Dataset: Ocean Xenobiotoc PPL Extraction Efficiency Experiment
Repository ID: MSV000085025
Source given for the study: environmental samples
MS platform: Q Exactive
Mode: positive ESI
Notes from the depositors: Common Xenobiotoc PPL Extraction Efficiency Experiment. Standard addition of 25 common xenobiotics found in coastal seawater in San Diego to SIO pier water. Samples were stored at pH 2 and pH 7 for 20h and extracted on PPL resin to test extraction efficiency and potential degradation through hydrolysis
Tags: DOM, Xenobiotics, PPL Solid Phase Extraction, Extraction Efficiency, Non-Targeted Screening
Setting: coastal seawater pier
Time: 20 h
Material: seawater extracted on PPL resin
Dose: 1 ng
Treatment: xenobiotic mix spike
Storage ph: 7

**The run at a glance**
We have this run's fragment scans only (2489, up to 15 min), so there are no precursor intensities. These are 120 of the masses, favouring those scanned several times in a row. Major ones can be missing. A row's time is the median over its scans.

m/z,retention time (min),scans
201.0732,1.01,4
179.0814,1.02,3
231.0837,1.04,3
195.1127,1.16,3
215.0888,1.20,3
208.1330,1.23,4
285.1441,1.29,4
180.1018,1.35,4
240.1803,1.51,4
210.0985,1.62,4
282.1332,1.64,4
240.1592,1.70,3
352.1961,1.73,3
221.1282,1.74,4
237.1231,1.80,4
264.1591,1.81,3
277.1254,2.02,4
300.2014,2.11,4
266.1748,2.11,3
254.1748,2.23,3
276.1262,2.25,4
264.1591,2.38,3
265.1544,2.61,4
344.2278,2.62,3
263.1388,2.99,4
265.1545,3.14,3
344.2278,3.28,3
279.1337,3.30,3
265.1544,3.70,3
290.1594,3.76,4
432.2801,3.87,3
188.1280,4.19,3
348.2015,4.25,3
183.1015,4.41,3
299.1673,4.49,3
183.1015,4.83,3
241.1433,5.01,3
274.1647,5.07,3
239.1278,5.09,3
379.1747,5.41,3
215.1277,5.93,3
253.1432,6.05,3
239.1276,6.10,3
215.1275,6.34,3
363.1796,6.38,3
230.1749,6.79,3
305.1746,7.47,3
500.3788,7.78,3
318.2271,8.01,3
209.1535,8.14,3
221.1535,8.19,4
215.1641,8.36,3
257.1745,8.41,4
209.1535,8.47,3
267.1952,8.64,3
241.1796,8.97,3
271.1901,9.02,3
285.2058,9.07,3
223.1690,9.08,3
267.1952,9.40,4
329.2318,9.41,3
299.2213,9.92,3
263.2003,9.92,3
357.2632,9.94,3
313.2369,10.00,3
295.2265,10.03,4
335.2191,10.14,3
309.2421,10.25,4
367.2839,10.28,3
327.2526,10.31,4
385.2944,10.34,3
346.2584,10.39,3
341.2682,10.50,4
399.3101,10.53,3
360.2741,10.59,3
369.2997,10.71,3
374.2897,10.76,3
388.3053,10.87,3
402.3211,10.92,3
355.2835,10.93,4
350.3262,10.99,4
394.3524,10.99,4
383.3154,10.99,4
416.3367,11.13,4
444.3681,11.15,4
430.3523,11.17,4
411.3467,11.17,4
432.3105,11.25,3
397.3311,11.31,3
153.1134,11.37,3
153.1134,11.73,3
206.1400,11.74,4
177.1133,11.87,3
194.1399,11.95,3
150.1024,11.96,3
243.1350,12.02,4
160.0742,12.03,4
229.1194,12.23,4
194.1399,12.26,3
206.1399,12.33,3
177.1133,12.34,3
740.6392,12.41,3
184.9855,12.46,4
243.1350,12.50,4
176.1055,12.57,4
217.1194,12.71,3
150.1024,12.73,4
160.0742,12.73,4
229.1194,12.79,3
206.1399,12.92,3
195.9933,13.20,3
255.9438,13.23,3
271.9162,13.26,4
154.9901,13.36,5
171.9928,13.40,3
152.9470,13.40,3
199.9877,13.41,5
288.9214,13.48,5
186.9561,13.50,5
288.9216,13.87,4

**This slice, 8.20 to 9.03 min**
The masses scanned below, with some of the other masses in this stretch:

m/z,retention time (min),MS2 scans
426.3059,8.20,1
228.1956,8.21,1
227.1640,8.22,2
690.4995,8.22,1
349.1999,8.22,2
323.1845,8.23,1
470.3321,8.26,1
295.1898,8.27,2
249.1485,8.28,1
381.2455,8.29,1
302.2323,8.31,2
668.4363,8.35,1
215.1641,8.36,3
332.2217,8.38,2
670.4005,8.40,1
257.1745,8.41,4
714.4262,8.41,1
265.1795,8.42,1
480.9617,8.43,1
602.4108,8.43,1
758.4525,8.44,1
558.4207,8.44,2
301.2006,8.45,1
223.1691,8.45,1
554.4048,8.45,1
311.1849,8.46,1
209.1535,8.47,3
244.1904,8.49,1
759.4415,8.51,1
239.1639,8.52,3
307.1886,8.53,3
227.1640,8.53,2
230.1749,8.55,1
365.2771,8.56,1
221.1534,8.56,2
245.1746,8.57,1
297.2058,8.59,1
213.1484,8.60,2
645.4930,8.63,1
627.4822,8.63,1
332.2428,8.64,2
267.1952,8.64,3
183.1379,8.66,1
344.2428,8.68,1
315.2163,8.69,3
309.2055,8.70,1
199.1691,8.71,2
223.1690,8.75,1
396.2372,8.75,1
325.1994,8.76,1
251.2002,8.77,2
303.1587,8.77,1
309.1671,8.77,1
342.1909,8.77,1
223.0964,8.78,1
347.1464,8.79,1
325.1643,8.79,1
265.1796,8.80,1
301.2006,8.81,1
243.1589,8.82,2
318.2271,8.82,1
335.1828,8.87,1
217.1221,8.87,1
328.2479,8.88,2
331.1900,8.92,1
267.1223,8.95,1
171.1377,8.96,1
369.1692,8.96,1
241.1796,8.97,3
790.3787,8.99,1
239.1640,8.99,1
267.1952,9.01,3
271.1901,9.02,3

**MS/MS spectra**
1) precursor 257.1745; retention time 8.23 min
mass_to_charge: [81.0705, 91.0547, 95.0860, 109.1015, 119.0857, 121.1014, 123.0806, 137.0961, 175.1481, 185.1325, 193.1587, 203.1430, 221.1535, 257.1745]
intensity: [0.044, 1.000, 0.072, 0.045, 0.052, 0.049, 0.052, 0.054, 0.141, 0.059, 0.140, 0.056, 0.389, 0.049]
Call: Tentatively the lipid FA 14:2;O2 (C14H24O4, [M+H]+). Confidence 0.63.
Peaks: 81.0705 C6H9+; 91.0547 C7H7+; 95.0860 C7H11+; 109.1015 C8H13+; 119.0857 C9H11+; 137.0961 C9H13O+; 175.1481 C13H19+; 185.1325 C14H17+; 193.1587 C13H21O+ (CH2O2 + H2O lost); 203.1430 C14H19O+ (3 H2O lost); 221.1535 C14H21O2+ (2 H2O lost); 257.1745 precursor

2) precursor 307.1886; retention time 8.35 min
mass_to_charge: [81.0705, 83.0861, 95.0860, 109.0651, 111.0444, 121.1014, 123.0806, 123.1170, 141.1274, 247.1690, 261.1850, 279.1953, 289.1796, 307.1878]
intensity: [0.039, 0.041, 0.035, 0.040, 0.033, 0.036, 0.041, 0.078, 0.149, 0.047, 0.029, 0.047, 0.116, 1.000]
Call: Best ion formula, uncertain: C16H28NaO4+. This ion alone may not settle the call. Confidence 0.75.
Peaks: 81.0705 C6H9+; 83.0861 C6H11+; 95.0860 C7H11+; 109.0651 C7H9O+; 111.0444 C6H7O2+; 123.1170 C9H15+; 141.1274 C9H17O+; 247.1690 C16H23O2+; 307.1878 precursor

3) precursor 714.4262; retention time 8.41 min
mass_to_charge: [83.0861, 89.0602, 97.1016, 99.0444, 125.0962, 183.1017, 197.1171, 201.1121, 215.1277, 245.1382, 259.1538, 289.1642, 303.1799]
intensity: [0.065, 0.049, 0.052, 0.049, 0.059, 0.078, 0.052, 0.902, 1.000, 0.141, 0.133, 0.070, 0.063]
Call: Ion C33H64NO15+, likely [M+NH4]+ of C33H60O15; structure open. Confidence 0.80.
Ranked candidates for C33H60O15 [M+NH4]+: O=C(O)CCCCCCCC(=O)OCCOCCOCCOCCOCCOCCOCCOCCOC(=O)CCCCCCC(=O)O (in silico) 17%; none of these 83%
Peaks: 83.0861 C6H11+; 89.0602 C4H9O2+; 97.1016 C7H13+; 99.0444 C5H7O2+; 125.0962 C8H13O+; 183.1017 C10H15O3+; 197.1171 C11H17O3+; 201.1121 C10H17O4+; 215.1277 C11H19O4+; 245.1382 C12H21O5+; 259.1538 C13H23O5+; 289.1642 C14H25O6+; 303.1799 C15H27O6+

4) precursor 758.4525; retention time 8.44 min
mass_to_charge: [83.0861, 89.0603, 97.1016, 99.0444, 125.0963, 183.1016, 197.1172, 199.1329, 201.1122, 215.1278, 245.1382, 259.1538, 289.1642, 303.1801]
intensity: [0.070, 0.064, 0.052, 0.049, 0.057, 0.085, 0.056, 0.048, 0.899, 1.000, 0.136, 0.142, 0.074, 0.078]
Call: Ion C35H68NO16+, likely [M+NH4]+ of C35H64O16; structure open. Confidence 0.88.
Ranked candidates for C35H64O16 [M+NH4]+: O=C(O)CCCCCCCC(=O)OCCOCCOCCOCCOCCOCCOCCOCCOCCOC(=O)CCCCCCC(=O)O (in silico) 15%; none of these 85%
Peaks: 83.0861 C6H11+; 89.0603 C4H9O2+; 97.1016 C7H13+; 99.0444 C5H7O2+; 125.0963 C8H13O+; 183.1016 C10H15O3+; 197.1172 C11H17O3+; 199.1329 C11H19O3+; 201.1122 C10H17O4+; 215.1278 C11H19O4+; 245.1382 C12H21O5+; 259.1538 C13H23O5+; 289.1642 C14H25O6+; 303.1801 C15H27O6+

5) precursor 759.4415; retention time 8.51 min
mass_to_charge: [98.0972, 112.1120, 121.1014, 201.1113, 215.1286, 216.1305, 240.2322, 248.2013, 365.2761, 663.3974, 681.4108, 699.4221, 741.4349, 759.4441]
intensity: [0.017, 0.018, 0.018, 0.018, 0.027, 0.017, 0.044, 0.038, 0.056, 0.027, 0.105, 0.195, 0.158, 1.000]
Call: Neutral losses: C2H4O2 to 699.4221. Small ions: 112.1120 C7H14N+.

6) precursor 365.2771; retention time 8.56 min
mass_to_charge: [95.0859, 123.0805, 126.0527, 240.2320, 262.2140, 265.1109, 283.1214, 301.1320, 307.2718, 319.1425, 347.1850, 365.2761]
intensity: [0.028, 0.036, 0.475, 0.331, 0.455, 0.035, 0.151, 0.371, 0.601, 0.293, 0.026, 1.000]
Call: [M+Na]+ of C19H38N2O3: Lauramidopropyl betaine, CCCCCCCCCCCC(=O)NCCC[N+](C)(C)CC(=O)[O-], or an isomer much like it. Confidence 0.96.
Peaks: 95.0859 C7H11+; 126.0527 C4H9NNaO2+; 240.2320 C15H30NO+; 262.2140 C15H29NNaO+; 307.2718 C17H36N2NaO+ (C2H2O2 lost); 365.2761 precursor

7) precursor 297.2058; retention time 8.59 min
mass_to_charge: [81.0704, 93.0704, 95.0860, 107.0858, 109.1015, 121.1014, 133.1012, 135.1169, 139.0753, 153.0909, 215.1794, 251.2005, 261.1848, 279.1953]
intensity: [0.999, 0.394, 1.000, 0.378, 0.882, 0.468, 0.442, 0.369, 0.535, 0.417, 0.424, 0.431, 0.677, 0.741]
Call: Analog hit: FA 18:2;O3 | [M+H-H2O]+ | delta -14.0157 | -CH2. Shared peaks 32, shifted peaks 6. Ion formula C17H29O4+. The link is tentative.
Peaks: 81.0704 C6H9+; 93.0704 C7H9+; 95.0860 C7H11+; 107.0858 C8H11+; 109.1015 C8H13+; 135.1169 C10H15+; 215.1794 C16H23+; 261.1848 C17H25O2+ (2 H2O lost); 279.1953 C17H27O3+ (H2O lost)

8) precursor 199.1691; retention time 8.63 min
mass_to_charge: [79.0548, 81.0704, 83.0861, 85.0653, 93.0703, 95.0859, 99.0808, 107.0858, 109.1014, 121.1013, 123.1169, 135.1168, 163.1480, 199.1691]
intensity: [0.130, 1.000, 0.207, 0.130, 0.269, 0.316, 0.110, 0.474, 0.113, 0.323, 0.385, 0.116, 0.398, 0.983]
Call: Composition C12H23O2+; not identified further. Confidence 1.00.
Peaks: 79.0548 C6H7+; 81.0704 C6H9+; 83.0861 C6H11+; 85.0653 C5H9O+; 93.0703 C7H9+; 95.0859 C7H11+; 99.0808 C6H11O+; 107.0858 C8H11+; 109.1014 C8H13+ (C4H10O2 lost); 123.1169 C9H15+ (C3H8O2 lost); 135.1168 C10H15+; 163.1480 C12H19+ (2 H2O lost); 199.1691 precursor

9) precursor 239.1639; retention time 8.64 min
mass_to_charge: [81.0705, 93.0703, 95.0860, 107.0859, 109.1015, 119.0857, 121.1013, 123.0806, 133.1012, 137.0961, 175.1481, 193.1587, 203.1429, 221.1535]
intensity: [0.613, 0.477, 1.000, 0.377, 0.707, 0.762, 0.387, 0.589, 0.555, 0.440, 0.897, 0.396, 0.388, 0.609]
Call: Composition C14H23O3+; not identified further. Confidence 1.00.
Peaks: 81.0705 C6H9+; 93.0703 C7H9+; 95.0860 C7H11+; 107.0859 C8H11+; 109.1015 C8H13+; 119.0857 C9H11+; 137.0961 C9H13O+; 175.1481 C13H19+ (CH2O2 + H2O lost); 193.1587 C13H21O+ (CH2O2 lost); 203.1429 C14H19O+ (2 H2O lost); 221.1535 C14H21O2+ (H2O lost)

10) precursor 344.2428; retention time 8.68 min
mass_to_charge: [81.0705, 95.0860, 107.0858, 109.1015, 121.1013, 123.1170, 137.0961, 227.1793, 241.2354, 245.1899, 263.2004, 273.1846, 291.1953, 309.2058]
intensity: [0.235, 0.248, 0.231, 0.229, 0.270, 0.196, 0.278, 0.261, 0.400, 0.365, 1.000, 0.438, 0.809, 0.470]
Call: Composition C18H34NO5+; not identified further. Confidence 1.00.
Peaks: 81.0705 C6H9+; 95.0860 C7H11+; 107.0858 C8H11+; 109.1015 C8H13+; 123.1170 C9H15+; 137.0961 C9H13O+; 227.1793 C17H23+; 245.1899 C17H25O+; 263.2004 C17H27O2+; 273.1846 C18H25O2+; 291.1953 C18H27O3+ (2 H2O + NH3 lost); 309.2058 C18H29O4+ (H2O + NH3 lost)

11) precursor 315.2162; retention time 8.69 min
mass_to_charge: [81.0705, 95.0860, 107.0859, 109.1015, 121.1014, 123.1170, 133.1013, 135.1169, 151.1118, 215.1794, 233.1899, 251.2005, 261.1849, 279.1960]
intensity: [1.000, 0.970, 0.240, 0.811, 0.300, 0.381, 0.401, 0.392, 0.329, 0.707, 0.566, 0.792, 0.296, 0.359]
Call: Ion C17H31O5+, likely [M+H]+ of C17H30O5; structure open. Confidence 0.92.
Peaks: 81.0705 C6H9+; 95.0860 C7H11+; 107.0859 C8H11+; 109.1015 C8H13+; 123.1170 C9H15+; 135.1169 C10H15+; 151.1118 C10H15O+; 215.1794 C16H23+; 233.1899 C16H25O+; 251.2005 C16H27O2+ (CH2O2 + H2O lost); 261.1849 C17H25O2+ (3 H2O lost); 279.1960 C17H27O3+ (2 H2O lost)

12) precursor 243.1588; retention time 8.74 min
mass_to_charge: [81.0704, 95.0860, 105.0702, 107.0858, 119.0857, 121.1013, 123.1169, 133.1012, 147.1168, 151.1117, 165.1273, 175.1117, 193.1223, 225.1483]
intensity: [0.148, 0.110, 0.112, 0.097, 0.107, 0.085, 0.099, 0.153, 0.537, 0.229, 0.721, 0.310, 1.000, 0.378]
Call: Composition C13H23O4+; not identified further. Confidence 1.00.
Peaks: 81.0704 C6H9+; 95.0860 C7H11+; 105.0702 C8H9+; 107.0858 C8H11+; 119.0857 C9H11+; 123.1169 C9H15+; 147.1168 C11H15+; 151.1117 C10H15O+ (C3H8O3 lost); 165.1273 C11H17O+ (C2H6O3 lost); 175.1117 C12H15O+; 193.1223 C12H17O2+; 225.1483 C13H21O3+ (H2O lost)

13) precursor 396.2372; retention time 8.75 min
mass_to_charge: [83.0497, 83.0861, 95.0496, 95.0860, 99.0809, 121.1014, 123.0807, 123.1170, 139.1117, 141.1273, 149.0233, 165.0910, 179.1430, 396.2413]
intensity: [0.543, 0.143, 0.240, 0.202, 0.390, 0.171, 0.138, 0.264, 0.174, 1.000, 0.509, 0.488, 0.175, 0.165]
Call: Composition C21H34NO6+; not identified further. Confidence 0.98.
Peaks: 83.0497 C5H7O+; 83.0861 C6H11+; 95.0496 C6H7O+; 95.0860 C7H11+; 99.0809 C6H11O+; 123.1170 C9H15+; 139.1117 C9H15O+; 141.1273 C9H17O+; 149.0233 C8H5O3+; 165.0910 C10H13O2+; 179.1430 C12H19O+; 396.2413 precursor

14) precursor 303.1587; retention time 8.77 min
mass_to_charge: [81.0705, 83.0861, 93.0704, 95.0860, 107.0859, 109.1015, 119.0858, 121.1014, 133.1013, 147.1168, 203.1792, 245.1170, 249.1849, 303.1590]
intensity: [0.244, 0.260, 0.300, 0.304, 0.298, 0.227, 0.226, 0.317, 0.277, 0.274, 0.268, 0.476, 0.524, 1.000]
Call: Composition C18H23O4+; not identified further. Confidence 0.99.
Peaks: 81.0705 C6H9+; 83.0861 C6H11+; 93.0704 C7H9+; 95.0860 C7H11+; 107.0859 C8H11+; 109.1015 C8H13+; 119.0858 C9H11+; 147.1168 C11H15+; 203.1792 C15H23+ (C3O4 lost); 245.1170 C15H17O3+ (C3H6O lost); 303.1590 precursor

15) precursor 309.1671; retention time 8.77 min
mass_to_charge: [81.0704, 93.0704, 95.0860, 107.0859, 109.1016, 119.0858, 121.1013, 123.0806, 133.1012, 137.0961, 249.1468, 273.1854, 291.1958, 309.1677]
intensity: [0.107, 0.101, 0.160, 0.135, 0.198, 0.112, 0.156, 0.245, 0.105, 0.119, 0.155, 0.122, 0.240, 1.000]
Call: Composition C15H26NaO5+; not identified further. This ion alone may not settle the call. Confidence 0.98.
Peaks: 81.0704 C6H9+; 93.0704 C7H9+; 95.0860 C7H11+; 107.0859 C8H11+; 109.1016 C8H13+; 119.0858 C9H11+; 137.0961 C9H13O+; 249.1468 C13H22NaO3+ (C2H4O2 lost); 309.1677 precursor

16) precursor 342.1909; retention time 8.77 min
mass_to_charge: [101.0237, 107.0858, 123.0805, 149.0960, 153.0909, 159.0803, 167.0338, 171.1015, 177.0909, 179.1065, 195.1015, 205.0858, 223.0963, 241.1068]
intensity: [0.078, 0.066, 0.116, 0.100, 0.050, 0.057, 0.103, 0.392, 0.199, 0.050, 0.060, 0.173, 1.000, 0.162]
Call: Ion C17H28NO6+, likely [M+NH4]+ of C17H24O6; structure open. Confidence 0.90.
Peaks: 101.0237 C4H5O3+; 107.0858 C8H11+; 149.0960 C10H13O+; 153.0909 C9H13O2+; 159.0803 C11H11O+; 167.0338 C8H7O4+; 171.1015 C9H15O3+; 177.0909 C11H13O2+; 179.1065 C11H15O2+; 195.1015 C11H15O3+; 223.0963 C12H15O4+; 241.1068 C12H17O5+

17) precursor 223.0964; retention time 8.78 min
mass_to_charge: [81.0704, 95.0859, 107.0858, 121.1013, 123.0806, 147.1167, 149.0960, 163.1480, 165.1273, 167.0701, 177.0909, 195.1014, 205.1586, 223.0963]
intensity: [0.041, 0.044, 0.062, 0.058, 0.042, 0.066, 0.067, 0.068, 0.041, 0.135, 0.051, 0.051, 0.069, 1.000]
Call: Composition C12H15O4+; not identified further. Confidence 1.00.
Peaks: 81.0704 C6H9+; 95.0859 C7H11+; 107.0858 C8H11+; 149.0960 C10H13O+ (C2H2O3 lost); 167.0701 C9H11O3+ (C3H4O lost); 177.0909 C11H13O2+ (CH2O2 lost); 195.1014 C11H15O3+ (CO lost); 223.0963 precursor

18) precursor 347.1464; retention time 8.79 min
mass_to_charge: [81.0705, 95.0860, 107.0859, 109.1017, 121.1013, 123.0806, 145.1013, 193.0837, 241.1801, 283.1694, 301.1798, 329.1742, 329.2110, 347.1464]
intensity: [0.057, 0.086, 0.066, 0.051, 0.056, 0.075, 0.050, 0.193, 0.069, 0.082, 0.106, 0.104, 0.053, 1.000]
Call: Appears at about the same time as scan 16, and together they fit one molecule, C17H24O6, as [M+NH4]+ there and [M+Na]+ here. The ion is then C17H24NaO6+.
Peaks: 81.0705 C6H9+; 95.0860 C7H11+; 107.0859 C8H11+; 109.1017 C8H13+; 145.1013 C11H13+; 193.0837 C9H14NaO3+; 347.1464 precursor

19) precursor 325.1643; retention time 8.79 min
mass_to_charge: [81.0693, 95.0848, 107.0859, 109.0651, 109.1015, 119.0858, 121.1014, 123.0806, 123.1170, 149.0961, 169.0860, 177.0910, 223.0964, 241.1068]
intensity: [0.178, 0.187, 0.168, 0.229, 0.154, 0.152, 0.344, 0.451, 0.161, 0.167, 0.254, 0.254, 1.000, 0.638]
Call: Composition C17H25O6+; not identified further. Confidence 0.91.
Peaks: 81.0693 C6H9+; 95.0848 C7H11+; 107.0859 C8H11+; 109.0651 C7H9O+; 109.1015 C8H13+; 119.0858 C9H11+; 123.1170 C9H15+; 149.0961 C10H13O+; 169.0860 C9H13O3+; 177.0910 C11H13O2+; 223.0964 C12H15O4+; 241.1068 C12H17O5+ (C5H8O lost)

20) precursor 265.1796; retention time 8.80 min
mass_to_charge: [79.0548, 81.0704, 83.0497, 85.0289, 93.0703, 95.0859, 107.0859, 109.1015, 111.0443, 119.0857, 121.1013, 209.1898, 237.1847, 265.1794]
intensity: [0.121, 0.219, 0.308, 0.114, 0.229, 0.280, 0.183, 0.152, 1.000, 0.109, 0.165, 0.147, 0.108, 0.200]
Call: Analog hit: b-Caryophyllene oxide | C=C1CCC2OC2(C)CCC2C1CC2(C)C | [M+H]+ | delta +43.9898 | +CO2. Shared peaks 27, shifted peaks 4. Formula C16H24O3, [M+H]+. Treat the relationship as a lead only.
Peaks: 79.0548 C6H7+; 81.0704 C6H9+; 83.0497 C5H7O+; 93.0703 C7H9+; 95.0859 C7H11+; 107.0859 C8H11+; 109.1015 C8H13+; 111.0443 C6H7O2+; 119.0857 C9H11+; 265.1794 precursor

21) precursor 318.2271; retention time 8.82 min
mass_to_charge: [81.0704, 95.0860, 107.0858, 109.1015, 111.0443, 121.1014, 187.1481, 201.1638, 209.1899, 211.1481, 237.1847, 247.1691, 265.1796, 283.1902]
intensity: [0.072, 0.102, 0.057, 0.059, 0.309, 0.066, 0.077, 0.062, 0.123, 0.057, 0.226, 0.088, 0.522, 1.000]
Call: Level 3: related to the [M+NH4]+ ion of 4-Oxododecanedioic acid, O=C(O)CCCCCCCC(=O)CCC(=O)O, with +C4H8 (+56.0626 Da). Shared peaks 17, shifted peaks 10. Formula C16H28O5, [M+NH4]+. The link is tentative.
Peaks: 95.0860 C7H11+; 107.0858 C8H11+; 109.1015 C8H13+; 111.0443 C6H7O2+; 201.1638 C15H21+; 209.1899 C14H25O+; 237.1847 C15H25O2+; 247.1691 C16H23O2+; 265.1796 C16H25O3+ (2 H2O + NH3 lost); 283.1902 C16H27O4+ (H2O + NH3 lost)

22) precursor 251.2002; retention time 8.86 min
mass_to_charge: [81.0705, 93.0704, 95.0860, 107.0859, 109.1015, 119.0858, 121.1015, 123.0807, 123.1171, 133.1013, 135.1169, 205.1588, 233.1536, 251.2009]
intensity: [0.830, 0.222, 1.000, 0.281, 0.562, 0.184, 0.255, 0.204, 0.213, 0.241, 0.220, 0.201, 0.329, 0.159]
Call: Composition C16H27O2+; not identified further. Confidence 1.00.
Peaks: 81.0705 C6H9+; 93.0704 C7H9+; 95.0860 C7H11+; 107.0859 C8H11+; 109.1015 C8H13+; 119.0858 C9H11+; 123.1171 C9H15+; 135.1169 C10H15+; 205.1588 C14H21O+ (C2H6O lost); 251.2009 precursor

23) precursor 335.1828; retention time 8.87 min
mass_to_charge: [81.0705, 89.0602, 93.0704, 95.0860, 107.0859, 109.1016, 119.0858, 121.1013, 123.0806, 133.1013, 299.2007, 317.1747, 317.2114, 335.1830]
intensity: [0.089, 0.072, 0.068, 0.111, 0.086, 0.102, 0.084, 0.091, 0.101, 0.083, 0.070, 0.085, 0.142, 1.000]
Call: Composition C17H28NaO5+; not identified further. This ion alone may not settle the call. Confidence 0.95.
Peaks: 81.0705 C6H9+; 93.0704 C7H9+; 95.0860 C7H11+; 107.0859 C8H11+; 109.1016 C8H13+; 119.0858 C9H11+; 335.1830 precursor

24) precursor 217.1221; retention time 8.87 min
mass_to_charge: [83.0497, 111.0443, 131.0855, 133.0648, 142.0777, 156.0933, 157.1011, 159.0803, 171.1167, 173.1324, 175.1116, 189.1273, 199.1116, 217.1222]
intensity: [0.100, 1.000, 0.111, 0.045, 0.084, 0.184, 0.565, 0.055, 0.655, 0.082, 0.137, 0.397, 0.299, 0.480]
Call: Composition C14H17O2+; not identified further. Confidence 1.00.
Peaks: 83.0497 C5H7O+; 111.0443 C6H7O2+; 131.0855 C10H11+ (C4H6O2 lost); 133.0648 C9H9O+ (C5H8O lost); 156.0933 C12H12+•; 157.1011 C12H13+ (C2H4O2 lost); 159.0803 C11H11O+ (C3H6O lost); 171.1167 C13H15+ (CH2O2 lost); 173.1324 C13H17+ (CO2 lost); 175.1116 C12H15O+ (C2H2O lost); 189.1273 C13H17O+ (CO lost); 199.1116 C14H15O+ (H2O lost); 217.1222 precursor

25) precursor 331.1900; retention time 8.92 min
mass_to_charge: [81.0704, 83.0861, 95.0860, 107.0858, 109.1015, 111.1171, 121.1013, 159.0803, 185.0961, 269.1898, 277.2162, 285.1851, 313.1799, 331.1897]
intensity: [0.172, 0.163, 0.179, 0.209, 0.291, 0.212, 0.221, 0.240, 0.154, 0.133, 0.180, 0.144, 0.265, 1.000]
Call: Composition C20H27O4+; not identified further. Confidence 0.99.
Peaks: 81.0704 C6H9+; 83.0861 C6H11+; 95.0860 C7H11+; 107.0858 C8H11+; 109.1015 C8H13+; 111.1171 C8H15+; 159.0803 C11H11O+; 185.0961 C13H13O+; 269.1898 C19H25O+ (CH2O3 lost); 285.1851 C19H25O2+ (CH2O2 lost); 313.1799 C20H25O3+ (H2O lost); 331.1897 precursor

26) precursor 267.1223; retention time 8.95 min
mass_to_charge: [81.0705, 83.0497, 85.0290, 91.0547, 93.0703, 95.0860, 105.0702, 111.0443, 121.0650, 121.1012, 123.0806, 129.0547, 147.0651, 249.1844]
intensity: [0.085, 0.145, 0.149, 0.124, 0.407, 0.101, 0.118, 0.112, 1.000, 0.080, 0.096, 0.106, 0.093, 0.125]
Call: Composition C14H19O5+; not identified further. Confidence 0.93.
Peaks: 81.0705 C6H9+; 83.0497 C5H7O+; 85.0290 C4H5O2+; 91.0547 C7H7+; 93.0703 C7H9+; 95.0860 C7H11+; 105.0702 C8H9+; 111.0443 C6H7O2+; 121.0650 C8H9O+; 129.0547 C6H9O3+; 147.0651 C6H11O4+

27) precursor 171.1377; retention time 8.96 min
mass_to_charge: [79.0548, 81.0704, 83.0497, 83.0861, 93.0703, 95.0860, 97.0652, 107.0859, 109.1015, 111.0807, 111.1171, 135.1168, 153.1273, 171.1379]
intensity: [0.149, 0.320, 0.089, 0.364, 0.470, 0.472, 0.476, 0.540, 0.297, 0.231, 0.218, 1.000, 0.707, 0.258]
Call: Ion C10H19O2+, likely [M+H]+ of C10H18O2; structure open. Confidence 0.97.
Ranked candidates for C10H18O2 [M+H]+: 3-propan-2-ylheptane-2,6-dione, CC(=O)CCC(C(C)=O)C(C)C 11%; delta-Decalactone, CCCCCC1CCCC(=O)O1 8%; decane-2,9-dione, CC(=O)CCCCCCC(C)=O 4%; none of these 77%
Peaks: 79.0548 C6H7+; 81.0704 C6H9+ (C4H10O2 lost); 83.0497 C5H7O+ (C5H12O lost); 83.0861 C6H11+ (C4H8O2 lost); 93.0703 C7H9+; 95.0860 C7H11+ (C3H8O2 lost); 97.0652 C6H9O+ (C4H10O lost); 107.0859 C8H11+; 109.1015 C8H13+ (C2H6O2 lost); 111.0807 C7H11O+ (C3H8O lost); 111.1171 C8H15+ (C2H4O2 lost); 135.1168 C10H15+ (2 H2O lost); 153.1273 C10H17O+ (H2O lost); 171.1379 precursor

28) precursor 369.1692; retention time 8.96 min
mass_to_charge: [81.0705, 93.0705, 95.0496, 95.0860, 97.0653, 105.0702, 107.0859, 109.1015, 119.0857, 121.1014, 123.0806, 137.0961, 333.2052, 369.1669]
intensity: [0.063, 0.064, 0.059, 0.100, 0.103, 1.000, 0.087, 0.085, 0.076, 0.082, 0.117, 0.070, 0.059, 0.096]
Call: Best ion formula, uncertain: C22H25O5+. Confidence 0.61.
Peaks: 81.0705 C6H9+; 93.0705 C7H9+; 95.0496 C6H7O+; 95.0860 C7H11+; 97.0653 C6H9O+; 105.0702 C8H9+; 107.0859 C8H11+; 109.1015 C8H13+; 119.0857 C9H11+; 137.0961 C9H13O+; 369.1669 precursor

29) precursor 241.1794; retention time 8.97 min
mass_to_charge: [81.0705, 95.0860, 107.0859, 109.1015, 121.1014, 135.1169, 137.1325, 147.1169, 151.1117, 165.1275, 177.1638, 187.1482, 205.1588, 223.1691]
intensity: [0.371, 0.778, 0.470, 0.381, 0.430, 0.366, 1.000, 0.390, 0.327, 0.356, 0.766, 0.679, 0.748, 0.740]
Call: Ion C14H25O3+, likely [M+H]+ of C14H24O3; structure open. Confidence 0.92.
Peaks: 81.0705 C6H9+; 95.0860 C7H11+; 107.0859 C8H11+; 109.1015 C8H13+; 135.1169 C10H15+; 137.1325 C10H17+; 147.1169 C11H15+; 151.1117 C10H15O+ (C4H10O2 lost); 165.1275 C11H17O+ (C3H8O2 lost); 177.1638 C13H21+ (CH2O2 + H2O lost); 187.1482 C14H19+ (3 H2O lost); 205.1588 C14H21O+ (2 H2O lost); 223.1691 C14H23O2+ (H2O lost)

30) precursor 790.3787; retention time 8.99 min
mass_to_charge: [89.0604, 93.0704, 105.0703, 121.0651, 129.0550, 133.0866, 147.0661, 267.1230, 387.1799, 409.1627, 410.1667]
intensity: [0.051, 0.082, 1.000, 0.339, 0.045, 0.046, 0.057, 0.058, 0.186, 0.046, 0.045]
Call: Ion C44H56NO12+, likely [2M+NH4]+ of C22H26O6; structure open. This ion alone may not settle the call. Confidence 0.87.
Peaks: 93.0704 C7H9+; 105.0703 C8H9+; 121.0651 C8H9O+; 129.0550 C6H9O3+; 147.0661 C6H11O4+; 267.1230 C14H19O5+; 387.1799 C22H27O6+; 410.1667 C16H28NO11+

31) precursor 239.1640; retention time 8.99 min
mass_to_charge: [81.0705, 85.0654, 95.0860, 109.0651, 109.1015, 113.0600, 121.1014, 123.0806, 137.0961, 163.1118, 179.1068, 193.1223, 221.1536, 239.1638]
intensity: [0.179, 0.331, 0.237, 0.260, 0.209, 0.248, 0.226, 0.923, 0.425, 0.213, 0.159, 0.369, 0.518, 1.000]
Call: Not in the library, but it fragments like Walleminone (C=C1CC(O)C(O)C(C)C(=O)CC2C1CC2(C)C) offset by -14.0157 = -CH2. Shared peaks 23, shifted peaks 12. Likely C14H22O3, observed as [M+H]+. Treat the relationship as a lead only.
Peaks: 81.0705 C6H9+; 85.0654 C5H9O+; 95.0860 C7H11+; 109.0651 C7H9O+; 109.1015 C8H13+; 137.0961 C9H13O+; 163.1118 C11H15O+ (C3H8O2 lost); 179.1068 C11H15O2+ (C3H8O lost); 221.1536 C14H21O2+ (H2O lost); 239.1638 precursor

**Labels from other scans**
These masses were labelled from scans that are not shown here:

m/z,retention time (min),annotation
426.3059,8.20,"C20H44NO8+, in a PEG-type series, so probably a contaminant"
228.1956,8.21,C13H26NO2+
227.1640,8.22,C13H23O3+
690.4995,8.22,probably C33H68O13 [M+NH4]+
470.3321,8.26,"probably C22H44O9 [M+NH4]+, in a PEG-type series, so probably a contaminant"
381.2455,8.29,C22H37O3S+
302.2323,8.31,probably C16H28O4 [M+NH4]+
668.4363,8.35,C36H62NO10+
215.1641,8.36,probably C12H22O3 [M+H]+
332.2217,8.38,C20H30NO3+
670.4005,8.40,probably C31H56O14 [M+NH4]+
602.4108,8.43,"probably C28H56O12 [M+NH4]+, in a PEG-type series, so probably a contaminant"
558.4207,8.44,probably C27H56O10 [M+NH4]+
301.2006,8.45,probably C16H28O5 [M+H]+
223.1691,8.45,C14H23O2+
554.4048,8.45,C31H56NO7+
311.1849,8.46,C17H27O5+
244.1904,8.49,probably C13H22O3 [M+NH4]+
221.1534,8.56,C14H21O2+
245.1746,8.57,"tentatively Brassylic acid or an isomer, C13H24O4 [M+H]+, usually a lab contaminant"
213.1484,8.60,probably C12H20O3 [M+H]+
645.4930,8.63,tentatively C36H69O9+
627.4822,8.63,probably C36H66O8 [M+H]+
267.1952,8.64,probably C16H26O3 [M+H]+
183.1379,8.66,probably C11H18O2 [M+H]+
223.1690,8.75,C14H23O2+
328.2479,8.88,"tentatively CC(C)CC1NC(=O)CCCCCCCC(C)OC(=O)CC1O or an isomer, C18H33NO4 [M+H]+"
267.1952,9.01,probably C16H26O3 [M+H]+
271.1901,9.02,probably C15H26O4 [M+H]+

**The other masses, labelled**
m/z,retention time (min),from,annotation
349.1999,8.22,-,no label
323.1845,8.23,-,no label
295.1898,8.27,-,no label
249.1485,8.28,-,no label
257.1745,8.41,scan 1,"tentatively FA 14:2;O2, C14H24O4 [M+H]+"
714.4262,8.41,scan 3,probably C33H60O15 [M+NH4]+
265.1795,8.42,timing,probably [M+H-2H2O]+ of the molecule that gives 301.2006 (C16H28O5)
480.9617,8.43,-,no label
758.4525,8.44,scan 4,probably C35H64O16 [M+NH4]+
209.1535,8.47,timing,probably [M+H-H2O]+ of the molecule that gives 244.1904 (C13H22O3)
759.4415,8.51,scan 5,no label
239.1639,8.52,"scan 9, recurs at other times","C14H23O3+ (perhaps background, or a peak's tail)"
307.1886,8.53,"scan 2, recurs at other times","tentatively C16H28NaO4+ (perhaps background, or a peak's tail)"
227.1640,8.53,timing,"probably [M+H-H2O]+ of the molecule that gives 245.1746 (tentatively Brassylic acid or an isomer), usually a lab contaminant"
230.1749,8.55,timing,probably [M+NH4]+ of the molecule that gives 213.1484 (C12H20O3)
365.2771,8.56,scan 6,"Lauramidopropyl betaine or an isomer, C19H38N2O3 [M+Na]+, usually a lab contaminant"
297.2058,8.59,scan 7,C17H29O4+
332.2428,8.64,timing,probably [M+NH4]+ of the molecule that gives 315.2163 (C17H30O5)
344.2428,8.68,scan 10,C18H34NO5+
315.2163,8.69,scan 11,probably C17H30O5 [M+H]+
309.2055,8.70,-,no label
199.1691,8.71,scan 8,C12H23O2+
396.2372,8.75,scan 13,C21H34NO6+
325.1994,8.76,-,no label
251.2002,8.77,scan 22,C16H27O2+
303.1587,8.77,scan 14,C18H23O4+
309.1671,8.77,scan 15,probably C15H26NaO5+
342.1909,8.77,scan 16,probably C17H24O6 [M+NH4]+
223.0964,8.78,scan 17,C12H15O4+
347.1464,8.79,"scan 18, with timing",probably [M+Na]+ of the molecule that gives 342.1909 (C17H24O6)
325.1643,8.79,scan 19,C17H25O6+
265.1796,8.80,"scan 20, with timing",probably [M+H-2H2O]+ of the molecule that gives 318.2271 (C16H28O5)
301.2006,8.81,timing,probably [M+H]+ of the molecule that gives 318.2271 (C16H28O5)
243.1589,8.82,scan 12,C13H23O4+
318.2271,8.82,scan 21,probably C16H28O5 [M+NH4]+
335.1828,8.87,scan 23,probably C17H28NaO5+
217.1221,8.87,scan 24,C14H17O2+
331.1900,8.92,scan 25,C20H27O4+
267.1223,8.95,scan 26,C14H19O5+
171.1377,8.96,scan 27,probably C10H18O2 [M+H]+
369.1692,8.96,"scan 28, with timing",probably [M+H-H2O]+ of the molecule that gives 790.3787 (C22H26O6)
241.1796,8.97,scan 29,probably C14H24O3 [M+H]+
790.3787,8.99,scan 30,probably C22H26O6 [2M+NH4]+
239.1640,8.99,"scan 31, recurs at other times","probably C14H22O3 [M+H]+ (perhaps background, or a peak's tail)"

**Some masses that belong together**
- At 8.45 min, 2 masses probably come from one molecule, C16H28O5: 301.2006 [M+H]+ and 265.1795 [M+H-2H2O]+.
- At 8.49 min, 2 masses probably come from one molecule, C13H22O3: 244.1904 [M+NH4]+ and 209.1535 [M+H-H2O]+.
- At 8.57 min, 2 masses probably come from one molecule, tentatively Brassylic acid or an isomer (C13H24O4), usually a lab contaminant: 245.1746 [M+H]+ and 227.1640 [M+H-H2O]+.
- At 8.60 min, 2 masses probably come from one molecule, C12H20O3: 213.1484 [M+H]+ and 230.1749 [M+NH4]+.
- At 8.69 min, 2 masses probably come from one molecule, C17H30O5: 315.2163 [M+H]+ and 332.2428 [M+NH4]+.
- At 8.77 min, 2 masses probably come from one molecule, C17H24O6: 342.1909 [M+NH4]+ and 347.1464 [M+Na]+.
- At 8.82 min, 3 masses probably come from one molecule, C16H28O5: 318.2271 [M+NH4]+, 301.2006 [M+H]+ and 265.1796 [M+H-2H2O]+.
- At 8.99 min, 2 masses probably come from one molecule, C22H26O6: 790.3787 [2M+NH4]+ and 369.1692 [M+H-H2O]+.